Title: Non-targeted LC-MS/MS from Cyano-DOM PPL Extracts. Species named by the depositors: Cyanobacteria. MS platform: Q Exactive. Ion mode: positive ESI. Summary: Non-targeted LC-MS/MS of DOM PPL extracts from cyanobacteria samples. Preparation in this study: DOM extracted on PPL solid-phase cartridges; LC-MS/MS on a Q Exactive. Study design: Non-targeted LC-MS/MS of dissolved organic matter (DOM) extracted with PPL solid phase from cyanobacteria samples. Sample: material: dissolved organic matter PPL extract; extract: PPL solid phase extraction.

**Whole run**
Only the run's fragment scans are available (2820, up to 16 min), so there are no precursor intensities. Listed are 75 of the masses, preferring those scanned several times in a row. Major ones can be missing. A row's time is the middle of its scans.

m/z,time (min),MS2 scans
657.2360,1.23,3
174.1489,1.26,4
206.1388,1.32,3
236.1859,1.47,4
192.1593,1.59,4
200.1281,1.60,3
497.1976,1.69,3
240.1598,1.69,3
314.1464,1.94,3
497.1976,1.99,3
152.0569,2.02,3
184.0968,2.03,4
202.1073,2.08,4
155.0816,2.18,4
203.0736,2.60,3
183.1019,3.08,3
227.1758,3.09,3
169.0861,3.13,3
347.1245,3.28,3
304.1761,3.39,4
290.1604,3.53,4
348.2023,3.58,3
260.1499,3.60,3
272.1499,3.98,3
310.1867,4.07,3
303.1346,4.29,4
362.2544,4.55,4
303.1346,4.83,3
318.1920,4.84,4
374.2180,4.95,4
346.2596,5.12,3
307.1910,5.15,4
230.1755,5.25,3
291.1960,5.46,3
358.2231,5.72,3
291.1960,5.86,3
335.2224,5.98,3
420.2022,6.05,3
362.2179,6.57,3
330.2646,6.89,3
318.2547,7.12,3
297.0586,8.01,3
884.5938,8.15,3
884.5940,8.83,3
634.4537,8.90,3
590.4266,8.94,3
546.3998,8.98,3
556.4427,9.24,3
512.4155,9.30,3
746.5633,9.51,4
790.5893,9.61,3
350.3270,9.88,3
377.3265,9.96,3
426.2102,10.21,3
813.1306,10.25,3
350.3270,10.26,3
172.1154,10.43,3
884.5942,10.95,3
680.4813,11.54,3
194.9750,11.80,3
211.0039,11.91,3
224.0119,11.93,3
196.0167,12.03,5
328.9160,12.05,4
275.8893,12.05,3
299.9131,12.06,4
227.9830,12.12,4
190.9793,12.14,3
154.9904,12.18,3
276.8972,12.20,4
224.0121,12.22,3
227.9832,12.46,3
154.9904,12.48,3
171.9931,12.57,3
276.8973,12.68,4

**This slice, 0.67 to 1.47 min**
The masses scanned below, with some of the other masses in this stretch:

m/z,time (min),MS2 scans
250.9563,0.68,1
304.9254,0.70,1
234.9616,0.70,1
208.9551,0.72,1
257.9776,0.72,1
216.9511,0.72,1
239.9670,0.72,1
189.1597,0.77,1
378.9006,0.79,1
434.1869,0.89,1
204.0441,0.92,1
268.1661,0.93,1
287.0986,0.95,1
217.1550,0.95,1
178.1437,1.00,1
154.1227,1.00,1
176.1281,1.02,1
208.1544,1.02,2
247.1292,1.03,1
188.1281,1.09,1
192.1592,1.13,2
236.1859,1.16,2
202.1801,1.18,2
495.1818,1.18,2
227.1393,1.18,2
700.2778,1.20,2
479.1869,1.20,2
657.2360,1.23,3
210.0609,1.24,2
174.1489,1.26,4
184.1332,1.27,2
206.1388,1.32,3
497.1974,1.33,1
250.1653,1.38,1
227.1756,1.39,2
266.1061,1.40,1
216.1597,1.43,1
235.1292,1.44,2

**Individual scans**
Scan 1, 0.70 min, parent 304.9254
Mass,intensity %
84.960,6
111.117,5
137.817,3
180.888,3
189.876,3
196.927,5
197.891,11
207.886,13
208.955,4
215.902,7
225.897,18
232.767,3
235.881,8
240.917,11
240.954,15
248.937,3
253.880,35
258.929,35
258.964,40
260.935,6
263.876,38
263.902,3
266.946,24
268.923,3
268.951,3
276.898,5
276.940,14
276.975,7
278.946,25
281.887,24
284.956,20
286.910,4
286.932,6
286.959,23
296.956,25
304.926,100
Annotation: Mass differences fit CO2 to 260.935.

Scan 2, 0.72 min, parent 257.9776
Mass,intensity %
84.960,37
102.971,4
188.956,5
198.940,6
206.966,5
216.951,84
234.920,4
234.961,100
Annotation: Reads as inorganic or metal-containing ion. (p = 0.80)

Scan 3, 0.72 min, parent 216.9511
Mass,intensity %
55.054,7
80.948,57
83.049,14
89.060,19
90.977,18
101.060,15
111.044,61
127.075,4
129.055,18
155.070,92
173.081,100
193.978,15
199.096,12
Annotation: Reads as inorganic or metal-containing ion. (p = 0.80)

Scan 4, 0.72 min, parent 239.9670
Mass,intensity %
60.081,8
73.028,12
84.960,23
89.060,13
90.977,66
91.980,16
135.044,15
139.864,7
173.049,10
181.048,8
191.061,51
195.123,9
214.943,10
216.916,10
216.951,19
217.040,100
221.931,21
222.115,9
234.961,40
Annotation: Reads as inorganic or metal-containing ion. A better scan would help confirm this. (p = 0.78)

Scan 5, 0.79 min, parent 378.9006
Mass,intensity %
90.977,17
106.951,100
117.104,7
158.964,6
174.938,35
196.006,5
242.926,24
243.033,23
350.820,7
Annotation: Reads as inorganic or metal-containing ion. (p = 0.80)

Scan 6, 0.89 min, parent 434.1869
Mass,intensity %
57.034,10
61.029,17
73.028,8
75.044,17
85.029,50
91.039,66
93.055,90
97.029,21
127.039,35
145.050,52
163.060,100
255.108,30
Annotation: Likely formula C15H28O13 ([M+NH4]+, ion C15H32NO13+). (p = 0.99). Likely class: Glycerolipids.
Candidates for C15H28O13 [M+NH4]+, with the chance of each: OCC(O)COC1OC(COC2OC(CO)C(O)C(O)C2O)C(O)C(O)C1O, p=9%; OCC1OC(OCC(O)COC2OC(CO)C(O)C(O)C2O)C(O)C(O)C1O, p=5%; 2-(D-glucopyranosyloxy)-3-hydroxypropyl D-galactopyranoside, OCC(COC1OC(CO)C(O)C(O)C1O)OC1OC(CO)C(O)C(O)C1O, p=4%; none of these, p=82%
Fragment ions: 57.034 C3H5O+; 61.029 C2H5O2+; 73.028 C3H5O2+; 75.044 C3H7O2+; 85.029 C4H5O2+; 91.039 C3H7O3+; 93.055 C3H9O3+; 97.029 C5H5O2+; 127.039 C6H7O3+; 145.050 C6H9O4+; 163.060 C6H11O5+; 255.108 C9H19O8+

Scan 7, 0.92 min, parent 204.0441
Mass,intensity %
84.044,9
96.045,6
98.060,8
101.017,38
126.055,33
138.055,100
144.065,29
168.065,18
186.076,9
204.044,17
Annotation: By mass alone: 144.065 C6H10NO3+, 84.044 C4H6NO+.

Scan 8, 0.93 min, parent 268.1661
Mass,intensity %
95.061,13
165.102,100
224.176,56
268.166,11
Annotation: Best ion formula, uncertain: C13H22N3O3+. This ion alone may not settle the call. (p = 0.58).
Fragment ions: 95.061 C5H7N2+; 165.102 C9H13N2O+; 224.176 C12H22N3O+ (loss of CO2); 268.166 C13H22N3O3+ precursor

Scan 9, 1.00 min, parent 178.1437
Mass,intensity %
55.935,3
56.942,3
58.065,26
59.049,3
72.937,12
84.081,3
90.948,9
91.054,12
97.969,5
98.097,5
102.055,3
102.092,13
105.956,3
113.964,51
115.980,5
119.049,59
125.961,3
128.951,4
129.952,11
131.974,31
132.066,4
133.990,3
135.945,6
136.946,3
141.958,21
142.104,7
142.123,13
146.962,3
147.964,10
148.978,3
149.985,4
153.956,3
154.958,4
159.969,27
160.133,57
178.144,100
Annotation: Best ion formula, uncertain: C8H20NO3+.

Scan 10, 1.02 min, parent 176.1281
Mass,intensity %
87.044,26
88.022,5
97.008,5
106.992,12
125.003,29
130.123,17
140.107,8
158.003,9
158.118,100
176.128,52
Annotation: Likely formula C8H17NO3 ([M+H]+, ion C8H18NO3+). (p = 0.86).
Candidates for C8H17NO3 [M+H]+, with the chance of each: Desosamine, CC(O)CC(C(O)C=O)N(C)C, p=17%; none of these, p=83%
Fragment ions: 87.044 C4H7O2+ (loss of C4H11NO); 130.123 C7H16NO+ (loss of CH2O2); 140.107 C8H14NO+ (loss of 2 H2O); 158.118 C8H16NO2+ (loss of H2O); 176.128 C8H18NO3+ precursor

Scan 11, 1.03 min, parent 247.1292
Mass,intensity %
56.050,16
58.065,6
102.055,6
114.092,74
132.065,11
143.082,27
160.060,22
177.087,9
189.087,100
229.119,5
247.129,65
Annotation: Likely formula C10H18N2O5 ([M+H]+, ion C10H19N2O5+). (p = 1.00). Likely class: Carboxylic acids and derivatives.
Fragment ions: 56.050 C3H6N+; 58.065 C3H8N+; 102.055 C4H8NO2+; 114.092 C6H12NO+; 132.065 C5H10NO3+; 143.082 C6H11N2O2+; 160.060 C6H10NO4+ (loss of C4H9NO); 177.087 C6H13N2O4+ (loss of C4H6O); 189.087 C7H13N2O4+ (loss of C3H6O); 229.119 C10H17N2O4+ (loss of H2O); 247.129 C10H19N2O5+ precursor

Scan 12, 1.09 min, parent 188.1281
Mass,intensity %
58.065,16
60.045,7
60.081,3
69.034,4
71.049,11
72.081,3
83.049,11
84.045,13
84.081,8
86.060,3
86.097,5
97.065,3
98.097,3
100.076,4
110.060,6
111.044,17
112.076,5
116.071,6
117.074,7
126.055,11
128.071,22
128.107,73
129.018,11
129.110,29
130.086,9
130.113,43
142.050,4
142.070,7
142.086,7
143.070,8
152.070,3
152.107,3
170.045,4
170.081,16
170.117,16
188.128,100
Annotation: Best ion formula, uncertain: C9H18NO3+. (p = 0.65).
Fragment ions: 58.065 C3H8N+; 60.045 C2H6NO+; 60.081 C3H10N+; 69.034 C4H5O+; 71.049 C4H7O+; 72.081 C4H10N+; 83.049 C5H7O+; 84.045 C4H6NO+; 84.081 C5H10N+; 86.060 C4H8NO+; 86.097 C5H12N+; 97.065 C6H9O+ (loss of C3H9NO2); 98.097 C6H12N+ (loss of C3H6O3); 100.076 C5H10NO+ (loss of C4H8O2); 110.060 C6H8NO+; 111.044 C6H7O2+; 112.076 C6H10NO+ (loss of C3H8O2); 116.071 C5H10NO2+ (loss of C4H8O); 126.055 C6H8NO2+; 128.071 C6H10NO2+ (loss of C3H8O); 128.107 C7H14NO+ (loss of C2H4O2); 130.086 C6H12NO2+ (loss of C3H6O); 142.086 C7H12NO2+ (loss of C2H6O); 143.070 C7H11O3+ (loss of C2H7N); 152.107 C9H14NO+ (loss of 2 H2O); 170.117 C9H16NO2+ (loss of H2O); 188.128 C9H18NO3+ precursor

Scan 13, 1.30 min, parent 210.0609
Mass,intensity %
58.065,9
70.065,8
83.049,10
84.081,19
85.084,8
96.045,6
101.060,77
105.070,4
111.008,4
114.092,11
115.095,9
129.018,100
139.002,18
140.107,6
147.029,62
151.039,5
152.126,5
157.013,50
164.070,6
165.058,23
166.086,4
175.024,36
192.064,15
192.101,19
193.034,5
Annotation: [M+NH4]+ of C6H8O7, probably Citric acid, O=C(O)CC(O)(CC(=O)O)C(=O)O. (p = 0.77).
Candidates for C6H8O7 [M+NH4]+, with the chance of each: Citric acid, O=C(O)CC(O)(CC(=O)O)C(=O)O, p=77%; none of these, p=23%
Fragment ions: 83.049 C5H7O+; 101.060 C5H9O2+; 111.008 C5H3O3+; 129.018 C5H5O4+; 147.029 C5H7O5+ (loss of CH5NO2); 157.013 C6H5O5+ (loss of 2 H2O + NH3); 175.024 C6H7O6+ (loss of H2O + NH3); 193.034 C6H9O7+ (loss of NH3)

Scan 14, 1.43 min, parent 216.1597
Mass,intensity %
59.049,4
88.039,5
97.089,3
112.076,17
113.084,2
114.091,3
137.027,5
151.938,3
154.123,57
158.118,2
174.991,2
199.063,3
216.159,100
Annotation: Likely formula C11H21NO3 ([M+H]+, ion C11H22NO3+). (p = 0.82).
Fragment ions: 59.049 C3H7O+; 88.039 C3H6NO2+; 112.076 C6H10NO+; 114.091 C6H12NO+; 154.123 C9H16NO+ (loss of C2H6O2); 158.118 C8H16NO2+ (loss of C3H6O); 216.159 C11H22NO3+ precursor

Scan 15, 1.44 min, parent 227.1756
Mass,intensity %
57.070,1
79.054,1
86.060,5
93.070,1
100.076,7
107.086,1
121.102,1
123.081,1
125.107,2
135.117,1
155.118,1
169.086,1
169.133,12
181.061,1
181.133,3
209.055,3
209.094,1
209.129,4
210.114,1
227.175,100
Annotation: Best ion formula, uncertain: C12H23N2O2+. (p = 0.73).
Fragment ions: 57.070 C4H9+; 79.054 C6H7+; 86.060 C4H8NO+; 93.070 C7H9+; 100.076 C5H10NO+; 107.086 C8H11+; 121.102 C9H13+; 123.081 C8H11O+; 125.107 C7H13N2+; 135.117 C10H15+ (loss of C2H8N2O2); 155.118 C8H15N2O+ (loss of C4H8O); 169.133 C9H17N2O+ (loss of C3H6O); 181.133 C10H17N2O+ (loss of C2H6O); 227.175 C12H23N2O2+ precursor

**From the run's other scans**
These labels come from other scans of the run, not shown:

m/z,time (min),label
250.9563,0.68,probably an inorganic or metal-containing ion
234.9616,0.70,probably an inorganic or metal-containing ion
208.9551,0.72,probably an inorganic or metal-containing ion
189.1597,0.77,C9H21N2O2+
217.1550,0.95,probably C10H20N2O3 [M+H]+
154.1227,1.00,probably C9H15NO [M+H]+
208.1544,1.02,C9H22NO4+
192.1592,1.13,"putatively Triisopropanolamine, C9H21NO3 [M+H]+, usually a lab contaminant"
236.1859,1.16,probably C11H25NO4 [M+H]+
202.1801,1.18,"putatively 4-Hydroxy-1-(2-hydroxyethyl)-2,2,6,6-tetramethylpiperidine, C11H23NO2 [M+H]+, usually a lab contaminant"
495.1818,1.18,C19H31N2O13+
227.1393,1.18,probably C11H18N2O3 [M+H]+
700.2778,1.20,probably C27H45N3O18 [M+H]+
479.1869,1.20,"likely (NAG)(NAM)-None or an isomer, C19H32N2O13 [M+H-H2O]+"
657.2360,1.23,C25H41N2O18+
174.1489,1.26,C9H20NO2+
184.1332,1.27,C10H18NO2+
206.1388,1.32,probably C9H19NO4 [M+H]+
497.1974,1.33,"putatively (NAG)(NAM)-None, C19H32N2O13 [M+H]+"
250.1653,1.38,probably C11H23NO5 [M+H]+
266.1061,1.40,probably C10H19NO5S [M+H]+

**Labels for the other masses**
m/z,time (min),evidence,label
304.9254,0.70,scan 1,unknown
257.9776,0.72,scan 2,probably an inorganic or metal-containing ion
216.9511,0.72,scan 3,probably an inorganic or metal-containing ion
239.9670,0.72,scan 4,probably an inorganic or metal-containing ion
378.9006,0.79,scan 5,probably an inorganic or metal-containing ion
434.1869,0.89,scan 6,probably C15H28O13 [M+NH4]+
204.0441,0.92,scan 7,unknown
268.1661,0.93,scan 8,tentatively C13H22N3O3+
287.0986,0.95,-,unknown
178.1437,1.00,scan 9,tentatively C8H20NO3+
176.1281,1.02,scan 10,probably C8H17NO3 [M+H]+
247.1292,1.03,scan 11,probably C10H18N2O5 [M+H]+
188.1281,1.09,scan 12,tentatively C9H18NO3+
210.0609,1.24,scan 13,"likely Citric acid, C6H8O7 [M+NH4]+"
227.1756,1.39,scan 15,tentatively C12H23N2O2+
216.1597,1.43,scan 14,probably C11H21NO3 [M+H]+
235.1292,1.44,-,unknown